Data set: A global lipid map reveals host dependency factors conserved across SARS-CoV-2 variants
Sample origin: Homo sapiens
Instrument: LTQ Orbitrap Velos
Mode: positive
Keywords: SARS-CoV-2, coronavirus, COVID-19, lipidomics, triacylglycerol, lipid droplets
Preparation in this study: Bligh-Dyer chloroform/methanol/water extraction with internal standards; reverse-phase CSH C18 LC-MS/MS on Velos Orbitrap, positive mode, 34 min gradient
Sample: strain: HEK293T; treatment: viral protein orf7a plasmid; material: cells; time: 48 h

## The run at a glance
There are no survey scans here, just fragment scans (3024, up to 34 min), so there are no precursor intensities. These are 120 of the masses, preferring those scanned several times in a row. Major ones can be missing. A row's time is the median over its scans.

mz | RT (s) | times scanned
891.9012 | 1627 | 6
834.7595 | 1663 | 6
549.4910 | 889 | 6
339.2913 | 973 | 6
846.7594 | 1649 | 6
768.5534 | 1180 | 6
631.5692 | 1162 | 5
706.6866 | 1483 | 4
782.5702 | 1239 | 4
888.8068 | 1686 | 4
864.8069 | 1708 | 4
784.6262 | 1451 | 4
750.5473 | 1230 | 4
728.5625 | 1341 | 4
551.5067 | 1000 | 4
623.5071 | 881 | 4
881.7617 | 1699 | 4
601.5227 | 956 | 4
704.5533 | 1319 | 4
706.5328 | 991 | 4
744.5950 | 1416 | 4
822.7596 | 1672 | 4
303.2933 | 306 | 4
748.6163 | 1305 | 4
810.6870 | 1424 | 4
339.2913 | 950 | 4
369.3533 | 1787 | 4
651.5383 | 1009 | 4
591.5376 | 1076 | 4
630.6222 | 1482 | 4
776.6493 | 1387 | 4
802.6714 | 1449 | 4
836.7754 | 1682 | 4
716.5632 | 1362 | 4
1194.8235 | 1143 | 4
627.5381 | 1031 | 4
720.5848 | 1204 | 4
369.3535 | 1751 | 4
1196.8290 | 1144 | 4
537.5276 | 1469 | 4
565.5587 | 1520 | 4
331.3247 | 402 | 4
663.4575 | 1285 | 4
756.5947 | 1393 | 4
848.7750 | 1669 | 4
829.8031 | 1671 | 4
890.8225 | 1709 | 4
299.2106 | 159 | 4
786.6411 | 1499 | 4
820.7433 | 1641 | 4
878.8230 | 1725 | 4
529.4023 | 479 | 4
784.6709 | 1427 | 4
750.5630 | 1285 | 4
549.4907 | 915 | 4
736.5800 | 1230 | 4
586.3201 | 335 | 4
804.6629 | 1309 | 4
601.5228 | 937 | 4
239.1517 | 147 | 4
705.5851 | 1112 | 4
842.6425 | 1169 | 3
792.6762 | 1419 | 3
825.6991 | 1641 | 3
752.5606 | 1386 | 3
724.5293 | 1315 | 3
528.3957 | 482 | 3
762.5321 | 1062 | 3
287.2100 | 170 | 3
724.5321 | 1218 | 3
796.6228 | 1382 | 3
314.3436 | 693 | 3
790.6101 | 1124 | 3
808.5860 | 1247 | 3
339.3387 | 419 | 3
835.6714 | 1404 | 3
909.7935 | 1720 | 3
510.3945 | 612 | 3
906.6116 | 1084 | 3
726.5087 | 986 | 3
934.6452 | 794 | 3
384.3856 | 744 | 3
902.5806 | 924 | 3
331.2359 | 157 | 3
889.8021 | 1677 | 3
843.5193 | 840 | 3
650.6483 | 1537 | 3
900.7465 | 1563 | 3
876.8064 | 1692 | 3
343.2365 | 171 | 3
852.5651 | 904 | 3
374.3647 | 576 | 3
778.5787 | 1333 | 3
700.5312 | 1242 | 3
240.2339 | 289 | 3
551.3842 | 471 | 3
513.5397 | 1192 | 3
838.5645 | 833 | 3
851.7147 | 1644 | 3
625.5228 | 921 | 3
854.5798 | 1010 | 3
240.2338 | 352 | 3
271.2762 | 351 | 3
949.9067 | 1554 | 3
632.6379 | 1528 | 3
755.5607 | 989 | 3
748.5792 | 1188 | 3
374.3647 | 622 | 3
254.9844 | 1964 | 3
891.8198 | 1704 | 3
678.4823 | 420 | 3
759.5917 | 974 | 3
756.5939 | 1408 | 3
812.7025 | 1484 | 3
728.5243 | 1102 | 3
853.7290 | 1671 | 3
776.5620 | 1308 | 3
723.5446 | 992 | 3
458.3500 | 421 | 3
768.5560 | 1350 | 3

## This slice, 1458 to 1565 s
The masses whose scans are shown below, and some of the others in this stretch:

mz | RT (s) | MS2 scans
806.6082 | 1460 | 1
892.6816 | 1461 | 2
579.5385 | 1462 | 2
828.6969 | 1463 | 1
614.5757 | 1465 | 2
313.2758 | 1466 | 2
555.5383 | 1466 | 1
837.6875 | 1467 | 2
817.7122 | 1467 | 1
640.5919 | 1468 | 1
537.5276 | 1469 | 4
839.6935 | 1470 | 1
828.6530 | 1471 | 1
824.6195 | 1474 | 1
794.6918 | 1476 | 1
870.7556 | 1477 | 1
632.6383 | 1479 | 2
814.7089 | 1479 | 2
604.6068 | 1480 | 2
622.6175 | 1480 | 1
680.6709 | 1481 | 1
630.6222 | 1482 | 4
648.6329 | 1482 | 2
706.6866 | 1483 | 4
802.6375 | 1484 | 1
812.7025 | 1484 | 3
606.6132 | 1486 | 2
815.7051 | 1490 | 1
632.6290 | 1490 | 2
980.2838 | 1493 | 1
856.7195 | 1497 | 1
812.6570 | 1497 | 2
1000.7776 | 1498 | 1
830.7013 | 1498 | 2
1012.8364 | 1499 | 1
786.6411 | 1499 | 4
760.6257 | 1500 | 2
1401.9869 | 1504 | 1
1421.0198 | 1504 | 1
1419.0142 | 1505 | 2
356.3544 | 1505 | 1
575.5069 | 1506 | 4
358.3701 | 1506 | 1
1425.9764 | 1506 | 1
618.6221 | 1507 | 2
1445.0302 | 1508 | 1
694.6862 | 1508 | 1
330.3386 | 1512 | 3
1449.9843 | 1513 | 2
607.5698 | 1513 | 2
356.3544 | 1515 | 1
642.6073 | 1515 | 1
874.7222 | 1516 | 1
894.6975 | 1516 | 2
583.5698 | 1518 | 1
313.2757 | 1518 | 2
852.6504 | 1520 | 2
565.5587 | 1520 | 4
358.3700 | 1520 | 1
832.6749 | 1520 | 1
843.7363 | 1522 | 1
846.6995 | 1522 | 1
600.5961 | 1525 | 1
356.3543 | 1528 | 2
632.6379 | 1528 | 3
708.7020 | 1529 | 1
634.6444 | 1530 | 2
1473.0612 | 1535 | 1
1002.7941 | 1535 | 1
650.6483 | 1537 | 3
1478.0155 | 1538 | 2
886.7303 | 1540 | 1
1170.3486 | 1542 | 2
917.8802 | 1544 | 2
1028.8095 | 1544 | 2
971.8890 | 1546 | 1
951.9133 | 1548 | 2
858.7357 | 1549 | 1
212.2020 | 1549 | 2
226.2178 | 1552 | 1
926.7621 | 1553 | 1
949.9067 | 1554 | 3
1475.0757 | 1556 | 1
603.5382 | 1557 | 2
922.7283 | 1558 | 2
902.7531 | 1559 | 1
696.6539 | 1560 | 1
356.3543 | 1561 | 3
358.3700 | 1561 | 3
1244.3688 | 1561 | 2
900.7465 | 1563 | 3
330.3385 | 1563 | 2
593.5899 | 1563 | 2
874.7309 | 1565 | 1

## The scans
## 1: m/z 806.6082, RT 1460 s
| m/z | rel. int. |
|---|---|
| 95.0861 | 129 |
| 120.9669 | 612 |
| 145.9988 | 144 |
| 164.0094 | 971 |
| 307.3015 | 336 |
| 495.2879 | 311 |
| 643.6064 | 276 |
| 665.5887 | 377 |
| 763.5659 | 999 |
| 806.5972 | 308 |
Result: Ion formula probably C45H86NNaO7P+. (p = 0.65). Likely class: Glycerophospholipids.
Peak formulas, by exact mass:
  763.5659 = C43H81NaO7P+
  643.6064 = C43H79O3+
  495.2879 = C25H45NaO6P+
  307.3015 = C21H39O+
  164.0094 = C2H8NNaO4P+
  145.9988 = C2H6NNaO3P+
  95.0861 = C7H11+

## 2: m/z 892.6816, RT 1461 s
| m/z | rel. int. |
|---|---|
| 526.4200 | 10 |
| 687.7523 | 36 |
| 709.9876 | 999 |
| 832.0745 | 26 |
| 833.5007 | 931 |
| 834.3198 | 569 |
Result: The ion is C50H96NNaO8P+. This scan alone may not settle the call. Some main peaks are unassigned, so the spectrum may be mixed.

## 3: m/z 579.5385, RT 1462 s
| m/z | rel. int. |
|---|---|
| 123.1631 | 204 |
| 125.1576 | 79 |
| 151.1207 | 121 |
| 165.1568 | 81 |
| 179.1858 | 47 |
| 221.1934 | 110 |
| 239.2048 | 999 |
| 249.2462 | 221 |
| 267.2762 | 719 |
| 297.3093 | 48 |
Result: The ion is C37H71O4+. This scan alone may not settle the call. Some main peaks are unassigned, so the spectrum may be mixed.

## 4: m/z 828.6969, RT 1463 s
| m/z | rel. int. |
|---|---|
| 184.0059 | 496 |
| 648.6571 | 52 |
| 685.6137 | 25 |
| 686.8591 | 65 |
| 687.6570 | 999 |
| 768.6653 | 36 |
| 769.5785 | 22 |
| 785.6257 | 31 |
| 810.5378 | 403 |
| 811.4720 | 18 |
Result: Probably HexCer 42:0;O4, C48H95NO10, as [M+H-H2O]+. This scan alone may not settle the call. (p = 0.71).
Peak formulas, by exact mass:
  687.6570 = C45H85NO3+•

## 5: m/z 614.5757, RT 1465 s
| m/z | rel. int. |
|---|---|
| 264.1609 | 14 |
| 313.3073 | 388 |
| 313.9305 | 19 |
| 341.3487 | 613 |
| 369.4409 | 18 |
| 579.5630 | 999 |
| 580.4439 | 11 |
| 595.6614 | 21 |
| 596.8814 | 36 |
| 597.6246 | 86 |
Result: Ion formula probably C37H76NO5+. This scan alone may not settle the call.

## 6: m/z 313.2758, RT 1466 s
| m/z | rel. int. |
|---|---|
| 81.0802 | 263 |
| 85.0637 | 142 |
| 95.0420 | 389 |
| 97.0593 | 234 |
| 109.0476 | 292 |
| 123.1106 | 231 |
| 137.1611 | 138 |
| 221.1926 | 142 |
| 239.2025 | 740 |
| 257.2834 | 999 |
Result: Ion formula probably C19H37O3+. This scan alone may not settle the call.

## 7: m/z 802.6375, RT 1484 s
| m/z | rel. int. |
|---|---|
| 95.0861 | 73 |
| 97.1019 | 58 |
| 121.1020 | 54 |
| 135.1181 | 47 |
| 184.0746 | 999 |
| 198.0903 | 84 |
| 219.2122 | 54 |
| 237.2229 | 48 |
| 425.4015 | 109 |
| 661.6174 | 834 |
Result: The ion is C45H89NO8P+. (p = 0.99). Likely class: Glycerophospholipids.
Peak formulas, by exact mass:
  661.6174 = C43H81O4+
  425.4015 = C27H53O3+
  237.2229 = C16H29O+
  219.2122 = C16H27+
  198.0903 = C6H17NO4P+
  184.0746 = C5H15NO4P+
  135.1181 = C10H15+
  121.1020 = C9H13+
  97.1019 = C7H13+
  95.0861 = C7H11+

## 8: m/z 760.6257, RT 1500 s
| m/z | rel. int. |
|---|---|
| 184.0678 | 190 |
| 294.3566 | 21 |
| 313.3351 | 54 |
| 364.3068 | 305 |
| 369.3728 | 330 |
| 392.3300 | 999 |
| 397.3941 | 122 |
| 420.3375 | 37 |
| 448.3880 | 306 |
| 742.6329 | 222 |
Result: Ion formula probably C43H87NO7P+. This scan alone may not settle the call.

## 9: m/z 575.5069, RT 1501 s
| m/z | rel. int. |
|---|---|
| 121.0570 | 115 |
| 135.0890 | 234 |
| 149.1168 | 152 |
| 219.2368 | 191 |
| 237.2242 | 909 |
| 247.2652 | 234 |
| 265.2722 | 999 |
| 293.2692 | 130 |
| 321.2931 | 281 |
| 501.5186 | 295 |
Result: Ion formula probably C37H67O4+. This scan alone may not settle the call. Some main peaks are unassigned, so the spectrum may be mixed.

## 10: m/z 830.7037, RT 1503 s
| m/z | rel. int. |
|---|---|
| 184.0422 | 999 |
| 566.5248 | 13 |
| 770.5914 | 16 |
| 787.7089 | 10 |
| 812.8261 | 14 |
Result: Ion formula probably C48H97NO7P+.

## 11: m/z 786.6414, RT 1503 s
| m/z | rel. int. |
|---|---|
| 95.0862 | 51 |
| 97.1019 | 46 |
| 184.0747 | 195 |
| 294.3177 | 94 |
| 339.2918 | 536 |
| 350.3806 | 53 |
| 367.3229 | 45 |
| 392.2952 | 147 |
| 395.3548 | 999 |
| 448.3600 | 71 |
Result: Tentatively the lipid PE O-40:2 (C45H88NO7P, [M+H]+). (p = 0.62).
Peak formulas, by exact mass:
  395.3548 = C25H47O3+
  392.2952 = C20H43NO4P+
  367.3229 = C23H43O3+
  350.3806 = C24H48N+
  339.2918 = C21H39O3+
  294.3177 = C20H40N+
  184.0747 = C5H15NO4P+
  97.1019 = C7H13+
  95.0862 = C7H11+

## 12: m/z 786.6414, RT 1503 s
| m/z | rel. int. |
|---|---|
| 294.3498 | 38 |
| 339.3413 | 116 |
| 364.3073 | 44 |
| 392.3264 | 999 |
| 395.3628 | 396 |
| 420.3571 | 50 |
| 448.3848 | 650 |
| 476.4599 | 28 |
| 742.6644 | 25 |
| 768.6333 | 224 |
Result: Ion formula probably C45H89NO7P+. This scan alone may not settle the call.

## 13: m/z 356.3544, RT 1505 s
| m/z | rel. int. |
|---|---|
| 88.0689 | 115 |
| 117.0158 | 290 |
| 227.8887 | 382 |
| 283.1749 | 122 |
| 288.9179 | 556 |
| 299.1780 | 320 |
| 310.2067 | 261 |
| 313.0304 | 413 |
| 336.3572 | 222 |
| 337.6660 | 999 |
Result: Ion formula probably C22H46NO2+. Some main peaks are unassigned, so the spectrum may be mixed.

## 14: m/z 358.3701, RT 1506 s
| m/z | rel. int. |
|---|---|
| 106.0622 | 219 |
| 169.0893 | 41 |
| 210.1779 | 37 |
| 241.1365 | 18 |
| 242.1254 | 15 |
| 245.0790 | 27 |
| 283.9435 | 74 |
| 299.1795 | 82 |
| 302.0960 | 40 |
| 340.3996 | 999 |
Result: The ion is C22H48NO2+. This scan alone may not settle the call.

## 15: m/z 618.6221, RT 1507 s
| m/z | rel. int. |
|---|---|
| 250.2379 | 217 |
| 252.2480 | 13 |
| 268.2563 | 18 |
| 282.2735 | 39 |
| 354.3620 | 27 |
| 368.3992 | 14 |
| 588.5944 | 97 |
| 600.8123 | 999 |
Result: Likely inorganic or metal-containing ion. (p = 0.80)

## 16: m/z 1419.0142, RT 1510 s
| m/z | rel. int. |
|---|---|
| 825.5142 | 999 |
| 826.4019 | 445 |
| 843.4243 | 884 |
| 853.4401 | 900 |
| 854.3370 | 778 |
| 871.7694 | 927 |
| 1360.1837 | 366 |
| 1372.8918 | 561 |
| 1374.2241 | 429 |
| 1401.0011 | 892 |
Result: Ion formula probably C77H146NO17P2+. Some main peaks are unassigned, so the spectrum may be mixed.

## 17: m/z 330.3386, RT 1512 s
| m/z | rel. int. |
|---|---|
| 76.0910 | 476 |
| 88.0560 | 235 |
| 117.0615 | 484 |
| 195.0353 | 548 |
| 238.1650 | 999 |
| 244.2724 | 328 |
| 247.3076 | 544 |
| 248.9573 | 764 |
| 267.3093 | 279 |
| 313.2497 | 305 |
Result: Ion formula probably C20H44NO2+. Some main peaks are unassigned, so the spectrum may be mixed.

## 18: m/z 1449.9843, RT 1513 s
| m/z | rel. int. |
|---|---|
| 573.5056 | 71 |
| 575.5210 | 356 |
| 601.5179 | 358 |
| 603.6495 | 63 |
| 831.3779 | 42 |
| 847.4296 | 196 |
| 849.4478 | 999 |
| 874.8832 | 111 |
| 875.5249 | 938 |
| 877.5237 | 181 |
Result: Ion formula probably C79H144NaO17P2+. Another ion of the same compound would help confirm this. Some main peaks are unassigned, so the spectrum may be mixed.

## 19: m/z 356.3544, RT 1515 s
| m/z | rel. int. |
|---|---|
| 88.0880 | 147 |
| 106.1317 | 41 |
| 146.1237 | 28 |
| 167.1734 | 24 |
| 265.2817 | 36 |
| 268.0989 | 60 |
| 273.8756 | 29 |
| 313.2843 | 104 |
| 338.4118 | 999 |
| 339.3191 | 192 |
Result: Ion formula probably C22H46NO2+. Some main peaks are unassigned, so the spectrum may be mixed.

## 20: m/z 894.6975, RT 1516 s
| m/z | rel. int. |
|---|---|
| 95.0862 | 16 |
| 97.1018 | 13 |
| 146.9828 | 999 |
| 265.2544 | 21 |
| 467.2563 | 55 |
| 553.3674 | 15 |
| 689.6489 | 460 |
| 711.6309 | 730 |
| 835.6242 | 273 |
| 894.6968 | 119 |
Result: Tentatively the lipid PC 42:1 (C50H98NO8P, [M+Na]+). Another ion of the same compound would help confirm this. (p = 0.55).
Peak formulas, by exact mass:
  894.6968 = precursor
  835.6242 = C47H89NaO8P+
  689.6489 = C45H85O4+
  467.2563 = C23H41NaO6P+
  146.9828 = C2H5NaO4P+

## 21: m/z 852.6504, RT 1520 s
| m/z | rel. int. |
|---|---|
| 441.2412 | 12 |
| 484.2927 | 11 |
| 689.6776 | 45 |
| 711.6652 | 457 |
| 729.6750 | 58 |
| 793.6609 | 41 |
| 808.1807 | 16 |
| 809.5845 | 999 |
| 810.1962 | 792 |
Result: The ion is C47H92NNaO8P+. This scan alone may not settle the call.

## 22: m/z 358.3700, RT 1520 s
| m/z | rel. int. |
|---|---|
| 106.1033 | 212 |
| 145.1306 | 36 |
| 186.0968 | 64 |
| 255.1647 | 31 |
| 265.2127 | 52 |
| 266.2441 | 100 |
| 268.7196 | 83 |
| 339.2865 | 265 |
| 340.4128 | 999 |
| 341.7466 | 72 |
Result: Ion formula probably C22H48NO2+. Some main peaks are unassigned, so the spectrum may be mixed.

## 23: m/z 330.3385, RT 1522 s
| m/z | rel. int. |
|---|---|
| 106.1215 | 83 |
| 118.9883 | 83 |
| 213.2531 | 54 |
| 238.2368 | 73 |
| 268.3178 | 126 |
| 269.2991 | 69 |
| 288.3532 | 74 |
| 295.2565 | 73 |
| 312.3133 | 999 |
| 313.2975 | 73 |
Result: Ion formula probably C20H44NO2+. Some main peaks are unassigned, so the spectrum may be mixed.

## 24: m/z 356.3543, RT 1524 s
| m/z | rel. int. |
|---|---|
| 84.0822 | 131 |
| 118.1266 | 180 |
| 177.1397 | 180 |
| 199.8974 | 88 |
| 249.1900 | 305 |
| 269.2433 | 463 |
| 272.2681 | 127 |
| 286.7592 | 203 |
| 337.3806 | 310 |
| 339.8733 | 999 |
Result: Likely formula C22H45NO2 ([M+H]+, ion C22H46NO2+). Some main peaks are unassigned, so the spectrum may be mixed.

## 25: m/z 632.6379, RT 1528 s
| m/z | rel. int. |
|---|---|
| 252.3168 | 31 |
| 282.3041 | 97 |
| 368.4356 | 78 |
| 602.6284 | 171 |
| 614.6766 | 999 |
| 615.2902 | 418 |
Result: The ion is C42H82NO2+. This scan alone may not settle the call. Some main peaks are unassigned, so the spectrum may be mixed.

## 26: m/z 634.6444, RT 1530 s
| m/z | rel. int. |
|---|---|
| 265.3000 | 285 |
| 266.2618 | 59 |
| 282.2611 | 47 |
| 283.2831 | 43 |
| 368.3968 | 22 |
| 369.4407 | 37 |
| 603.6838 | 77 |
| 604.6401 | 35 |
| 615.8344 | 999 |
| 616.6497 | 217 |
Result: The ion is C42H82NO2+. What was isolated is the M+2 isotope of that ion.

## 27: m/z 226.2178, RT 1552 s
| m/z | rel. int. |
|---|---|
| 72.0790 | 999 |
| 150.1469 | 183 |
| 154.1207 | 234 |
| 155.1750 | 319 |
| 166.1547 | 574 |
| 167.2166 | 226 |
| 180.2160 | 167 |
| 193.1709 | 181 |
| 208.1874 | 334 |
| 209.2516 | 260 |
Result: Ion formula probably C14H28NO+. This scan alone may not settle the call. Some main peaks are unassigned, so the spectrum may be mixed.

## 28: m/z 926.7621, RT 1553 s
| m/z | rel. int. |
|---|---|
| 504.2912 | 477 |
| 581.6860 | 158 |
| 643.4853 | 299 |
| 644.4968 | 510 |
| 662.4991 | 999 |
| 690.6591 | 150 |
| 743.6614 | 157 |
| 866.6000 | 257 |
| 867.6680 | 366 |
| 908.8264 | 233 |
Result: Ion formula probably C54H105NO8P+. Another ion of the same compound would help confirm this.

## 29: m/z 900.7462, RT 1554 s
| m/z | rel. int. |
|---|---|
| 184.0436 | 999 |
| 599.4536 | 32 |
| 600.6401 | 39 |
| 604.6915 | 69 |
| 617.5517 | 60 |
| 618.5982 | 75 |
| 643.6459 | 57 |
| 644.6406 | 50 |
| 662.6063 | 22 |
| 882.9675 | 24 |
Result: Ion formula probably C52H103NO8P+. This scan alone may not settle the call.

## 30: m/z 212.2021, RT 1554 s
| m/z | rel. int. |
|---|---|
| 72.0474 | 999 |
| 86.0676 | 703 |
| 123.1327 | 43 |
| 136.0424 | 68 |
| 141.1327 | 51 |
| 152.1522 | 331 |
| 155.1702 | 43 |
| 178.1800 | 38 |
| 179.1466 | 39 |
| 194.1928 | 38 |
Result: The ion is C13H26NO+. Some main peaks are unassigned, so the spectrum may be mixed.

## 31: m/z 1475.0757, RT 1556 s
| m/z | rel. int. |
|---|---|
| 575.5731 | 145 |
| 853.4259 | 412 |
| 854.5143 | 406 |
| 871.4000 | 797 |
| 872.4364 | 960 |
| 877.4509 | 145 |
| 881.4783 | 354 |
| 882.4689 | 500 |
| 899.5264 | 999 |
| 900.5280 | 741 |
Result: Ion formula probably C81H154NO17P2+. This scan alone may not settle the call. Some main peaks are unassigned, so the spectrum may be mixed.

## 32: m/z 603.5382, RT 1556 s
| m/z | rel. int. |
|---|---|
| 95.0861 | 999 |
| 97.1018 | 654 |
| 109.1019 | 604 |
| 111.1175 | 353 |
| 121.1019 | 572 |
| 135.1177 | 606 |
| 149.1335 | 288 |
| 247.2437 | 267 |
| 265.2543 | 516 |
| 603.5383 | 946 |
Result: Likely formula C39H72O5 ([M+H-H2O]+, ion C39H71O4+). (p = 0.87). Likely class: Glycerolipids.
Peak formulas, by exact mass:
  603.5383 = precursor
  265.2543 = C18H33O+
  247.2437 = C18H31+
  149.1335 = C11H17+
  135.1177 = C10H15+
  121.1019 = C9H13+
  111.1175 = C8H15+
  109.1019 = C8H13+
  97.1018 = C7H13+
  95.0861 = C7H11+

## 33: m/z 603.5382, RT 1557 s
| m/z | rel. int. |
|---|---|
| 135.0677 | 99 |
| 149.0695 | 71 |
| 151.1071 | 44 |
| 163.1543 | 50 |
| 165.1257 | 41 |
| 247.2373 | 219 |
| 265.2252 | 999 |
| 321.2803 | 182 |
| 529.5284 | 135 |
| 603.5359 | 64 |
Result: Ion formula probably C39H71O4+. This scan alone may not settle the call. Some main peaks are unassigned, so the spectrum may be mixed.

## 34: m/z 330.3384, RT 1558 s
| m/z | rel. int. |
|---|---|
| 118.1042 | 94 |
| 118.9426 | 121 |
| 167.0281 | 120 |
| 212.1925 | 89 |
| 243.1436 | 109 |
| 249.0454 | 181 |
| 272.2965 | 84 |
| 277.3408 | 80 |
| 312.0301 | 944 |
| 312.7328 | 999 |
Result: Ion formula probably C20H44NO2+. Some main peaks are unassigned, so the spectrum may be mixed.

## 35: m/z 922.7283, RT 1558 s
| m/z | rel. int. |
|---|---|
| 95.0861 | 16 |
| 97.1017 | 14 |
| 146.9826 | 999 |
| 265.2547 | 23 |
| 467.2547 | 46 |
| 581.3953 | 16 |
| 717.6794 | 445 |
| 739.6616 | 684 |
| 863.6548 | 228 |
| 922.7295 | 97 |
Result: Probably PC 44:1, C52H102NO8P, as [M+Na]+. Another ion of the same compound would help confirm this. (p = 0.77).
Peak formulas, by exact mass:
  922.7295 = precursor
  863.6548 = C49H93NaO8P+
  739.6616 = C47H88NaO4+
  146.9826 = C2H5NaO4P+

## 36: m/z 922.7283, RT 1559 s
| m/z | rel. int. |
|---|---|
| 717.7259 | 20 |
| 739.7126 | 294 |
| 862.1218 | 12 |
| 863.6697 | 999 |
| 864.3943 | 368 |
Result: Ion formula probably C52H102NNaO8P+. Another ion of the same compound would help confirm this.

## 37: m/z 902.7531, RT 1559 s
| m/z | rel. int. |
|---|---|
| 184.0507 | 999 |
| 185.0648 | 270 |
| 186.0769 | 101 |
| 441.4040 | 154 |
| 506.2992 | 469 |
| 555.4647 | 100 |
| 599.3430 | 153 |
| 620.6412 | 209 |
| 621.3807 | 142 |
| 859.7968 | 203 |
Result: Ion formula probably C52H103NO8P+. What was isolated is the M+2 isotope of that ion.

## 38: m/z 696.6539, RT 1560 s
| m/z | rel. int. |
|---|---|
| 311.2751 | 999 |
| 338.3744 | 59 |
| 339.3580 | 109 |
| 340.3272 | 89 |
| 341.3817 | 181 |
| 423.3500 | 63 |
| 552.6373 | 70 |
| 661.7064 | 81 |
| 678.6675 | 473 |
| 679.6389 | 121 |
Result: The ion is C43H86NO5+. (p = 0.97).
Peak formulas, by exact mass:
  311.2751 = C23H35+

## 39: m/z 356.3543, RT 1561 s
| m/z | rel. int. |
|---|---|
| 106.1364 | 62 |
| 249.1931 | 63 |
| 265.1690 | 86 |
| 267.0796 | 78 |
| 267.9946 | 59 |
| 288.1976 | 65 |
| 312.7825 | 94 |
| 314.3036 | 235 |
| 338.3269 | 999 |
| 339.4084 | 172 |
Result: The ion is C22H46NO2+. Some main peaks are unassigned, so the spectrum may be mixed.

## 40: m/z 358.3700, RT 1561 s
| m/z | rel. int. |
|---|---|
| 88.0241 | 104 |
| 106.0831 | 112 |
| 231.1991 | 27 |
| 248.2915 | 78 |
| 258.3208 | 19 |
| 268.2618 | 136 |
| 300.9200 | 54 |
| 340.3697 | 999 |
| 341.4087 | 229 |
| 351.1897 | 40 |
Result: Ion formula probably C22H48NO2+.

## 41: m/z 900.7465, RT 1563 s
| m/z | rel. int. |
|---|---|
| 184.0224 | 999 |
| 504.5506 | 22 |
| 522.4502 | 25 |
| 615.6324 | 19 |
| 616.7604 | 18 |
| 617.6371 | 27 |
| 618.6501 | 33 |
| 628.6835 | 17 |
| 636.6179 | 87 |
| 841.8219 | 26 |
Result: Comes out with scan 35, and together they fit one molecule, C52H102NO8P, as [M+Na]+ there and [M+H]+ here. That would make the ion C52H103NO8P+.

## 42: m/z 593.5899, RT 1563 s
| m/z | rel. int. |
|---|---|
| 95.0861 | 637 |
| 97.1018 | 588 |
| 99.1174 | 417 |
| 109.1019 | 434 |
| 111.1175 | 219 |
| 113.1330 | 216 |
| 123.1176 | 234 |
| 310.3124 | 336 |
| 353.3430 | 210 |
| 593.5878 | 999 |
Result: Ion formula probably C39H77O3+. Another ion of the same compound would help confirm this. (p = 0.67).
Peak formulas, by exact mass:
  593.5878 = precursor
  353.3430 = C23H45O2+
  123.1176 = C9H15+
  113.1330 = C8H17+
  111.1175 = C8H15+
  109.1019 = C8H13+
  99.1174 = C7H15+
  97.1018 = C7H13+
  95.0861 = C7H11+

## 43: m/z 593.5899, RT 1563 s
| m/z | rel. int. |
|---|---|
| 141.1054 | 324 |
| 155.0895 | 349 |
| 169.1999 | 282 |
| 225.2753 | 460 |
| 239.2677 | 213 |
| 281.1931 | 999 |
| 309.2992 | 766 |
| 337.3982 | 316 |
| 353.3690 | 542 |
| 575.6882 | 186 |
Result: Ion formula probably C39H77O3+. Another ion of the same compound would help confirm this. Some main peaks are unassigned, so the spectrum may be mixed.

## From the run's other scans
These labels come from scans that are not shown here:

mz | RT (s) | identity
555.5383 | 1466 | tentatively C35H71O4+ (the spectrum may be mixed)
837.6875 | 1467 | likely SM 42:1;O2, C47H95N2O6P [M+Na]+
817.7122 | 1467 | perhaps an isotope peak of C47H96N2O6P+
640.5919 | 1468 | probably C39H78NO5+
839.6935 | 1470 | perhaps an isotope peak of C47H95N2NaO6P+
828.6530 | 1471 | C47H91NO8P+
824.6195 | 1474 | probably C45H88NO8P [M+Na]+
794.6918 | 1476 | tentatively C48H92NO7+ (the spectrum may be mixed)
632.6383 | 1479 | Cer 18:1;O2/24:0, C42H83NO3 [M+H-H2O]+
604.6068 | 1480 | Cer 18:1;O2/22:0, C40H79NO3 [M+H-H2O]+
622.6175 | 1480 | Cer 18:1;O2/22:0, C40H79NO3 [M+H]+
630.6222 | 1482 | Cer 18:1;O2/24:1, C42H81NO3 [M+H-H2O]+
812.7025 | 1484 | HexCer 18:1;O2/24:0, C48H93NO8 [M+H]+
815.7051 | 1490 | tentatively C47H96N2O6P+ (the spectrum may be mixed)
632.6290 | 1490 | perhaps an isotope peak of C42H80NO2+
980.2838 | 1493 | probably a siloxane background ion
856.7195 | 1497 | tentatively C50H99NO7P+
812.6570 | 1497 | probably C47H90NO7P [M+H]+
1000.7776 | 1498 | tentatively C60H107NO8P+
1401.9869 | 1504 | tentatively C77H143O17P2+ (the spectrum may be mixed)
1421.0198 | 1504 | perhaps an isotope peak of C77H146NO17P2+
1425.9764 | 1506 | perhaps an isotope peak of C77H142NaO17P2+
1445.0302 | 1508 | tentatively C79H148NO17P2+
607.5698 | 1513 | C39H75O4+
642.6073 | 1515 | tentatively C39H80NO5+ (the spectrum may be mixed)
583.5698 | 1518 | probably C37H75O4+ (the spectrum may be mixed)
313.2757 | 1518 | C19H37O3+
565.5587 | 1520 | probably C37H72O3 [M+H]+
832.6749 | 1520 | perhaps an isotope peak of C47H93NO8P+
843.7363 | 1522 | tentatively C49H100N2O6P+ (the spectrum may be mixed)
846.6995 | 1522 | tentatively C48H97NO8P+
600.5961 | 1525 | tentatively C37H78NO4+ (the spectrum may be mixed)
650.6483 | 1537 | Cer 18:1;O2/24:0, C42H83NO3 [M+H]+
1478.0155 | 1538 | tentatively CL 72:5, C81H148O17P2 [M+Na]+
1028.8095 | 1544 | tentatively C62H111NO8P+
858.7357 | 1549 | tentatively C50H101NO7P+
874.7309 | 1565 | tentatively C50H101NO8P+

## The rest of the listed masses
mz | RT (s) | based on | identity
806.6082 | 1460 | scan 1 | tentatively C45H86NNaO7P+
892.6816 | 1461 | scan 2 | probably C50H96NNaO8P+ (the spectrum may be mixed)
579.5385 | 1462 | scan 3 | probably C37H71O4+ (the spectrum may be mixed)
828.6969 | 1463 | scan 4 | likely HexCer 42:0;O4, C48H95NO10 [M+H-H2O]+
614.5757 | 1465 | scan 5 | tentatively C37H76NO5+
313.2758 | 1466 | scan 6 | tentatively C19H37O3+
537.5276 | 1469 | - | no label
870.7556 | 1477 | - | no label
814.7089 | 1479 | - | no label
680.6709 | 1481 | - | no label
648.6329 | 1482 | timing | probably [M+H]+ of the molecule that gives 630.6222 (Cer 18:1;O2/24:1)
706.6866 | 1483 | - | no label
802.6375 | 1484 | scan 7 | C45H89NO8P+
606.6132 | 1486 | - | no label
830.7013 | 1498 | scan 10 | tentatively C48H97NO7P+
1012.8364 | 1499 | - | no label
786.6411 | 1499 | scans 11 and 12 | tentatively PE O-40:2, C45H88NO7P [M+H]+
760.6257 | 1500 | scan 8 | tentatively C43H87NO7P+
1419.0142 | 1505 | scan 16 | tentatively C77H146NO17P2+ (the spectrum may be mixed)
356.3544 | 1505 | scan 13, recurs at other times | tentatively C22H46NO2+ (the spectrum may be mixed) (perhaps background, or a peak's tail)
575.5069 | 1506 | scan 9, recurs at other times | tentatively C37H67O4+ (the spectrum may be mixed) (perhaps background, or a peak's tail)
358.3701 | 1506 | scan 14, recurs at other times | probably C22H48NO2+ (perhaps background, or a peak's tail)
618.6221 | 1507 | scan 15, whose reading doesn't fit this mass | no label
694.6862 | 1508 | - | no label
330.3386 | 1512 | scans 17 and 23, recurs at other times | tentatively C20H44NO2+ (the spectrum may be mixed) (perhaps background, or a peak's tail)
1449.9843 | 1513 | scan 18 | tentatively C79H144NaO17P2+ (the spectrum may be mixed)
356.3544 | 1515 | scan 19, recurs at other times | tentatively C22H46NO2+ (the spectrum may be mixed) (perhaps background, or a peak's tail)
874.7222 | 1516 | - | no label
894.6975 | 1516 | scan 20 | tentatively PC 42:1, C50H98NO8P [M+Na]+
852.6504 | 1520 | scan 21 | probably C47H92NNaO8P+
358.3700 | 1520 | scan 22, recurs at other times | tentatively C22H48NO2+ (the spectrum may be mixed) (perhaps background, or a peak's tail)
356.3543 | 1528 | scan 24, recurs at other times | probably C22H45NO2 [M+H]+ (the spectrum may be mixed) (perhaps background, or a peak's tail)
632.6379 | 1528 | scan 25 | probably C42H82NO2+ (the spectrum may be mixed)
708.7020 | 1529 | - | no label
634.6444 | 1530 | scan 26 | perhaps an isotope peak of C42H82NO2+
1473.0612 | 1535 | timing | probably [M+NH4]+ of the molecule that gives 1478.0155 (tentatively CL 72:5)
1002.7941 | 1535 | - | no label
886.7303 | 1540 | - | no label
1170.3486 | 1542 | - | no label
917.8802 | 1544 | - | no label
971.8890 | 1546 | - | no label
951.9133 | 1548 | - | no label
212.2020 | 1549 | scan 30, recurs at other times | probably C13H26NO+ (the spectrum may be mixed) (perhaps background, or a peak's tail)
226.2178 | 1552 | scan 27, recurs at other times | tentatively C14H28NO+ (the spectrum may be mixed) (perhaps background, or a peak's tail)
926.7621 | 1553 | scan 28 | tentatively C54H105NO8P+
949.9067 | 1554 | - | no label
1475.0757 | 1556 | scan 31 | tentatively C81H154NO17P2+ (the spectrum may be mixed)
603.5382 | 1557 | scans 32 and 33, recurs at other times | probably C39H72O5 [M+H-H2O]+ (perhaps background, or a peak's tail)
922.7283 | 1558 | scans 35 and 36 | likely PC 44:1, C52H102NO8P [M+Na]+
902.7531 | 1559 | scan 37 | perhaps an isotope peak of C52H103NO8P+
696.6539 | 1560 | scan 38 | C43H86NO5+
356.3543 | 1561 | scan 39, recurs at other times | probably C22H46NO2+ (the spectrum may be mixed) (perhaps background, or a peak's tail)
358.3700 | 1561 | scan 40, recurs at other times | tentatively C22H48NO2+ (perhaps background, or a peak's tail)
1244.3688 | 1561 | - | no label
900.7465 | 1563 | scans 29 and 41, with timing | probably [M+H]+ of the molecule that gives 922.7283 (likely PC 44:1)
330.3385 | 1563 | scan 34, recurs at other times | tentatively C20H44NO2+ (the spectrum may be mixed) (perhaps background, or a peak's tail)
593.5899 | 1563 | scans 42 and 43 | tentatively C39H77O3+

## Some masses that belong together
- At 1482 s, 2 masses probably come from one molecule, Cer 18:1;O2/24:1 (C42H81NO3): 630.6222 [M+H-H2O]+ and 648.6329 [M+H]+.
- At 1538 s, 2 masses probably come from one molecule, tentatively CL 72:5 (C81H148O17P2): 1478.0155 [M+Na]+ and 1473.0612 [M+NH4]+.
- At 1558 s, 2 masses probably come from one molecule, likely PC 44:1 (C52H102NO8P): 922.7283 [M+Na]+ and 900.7465 [M+H]+.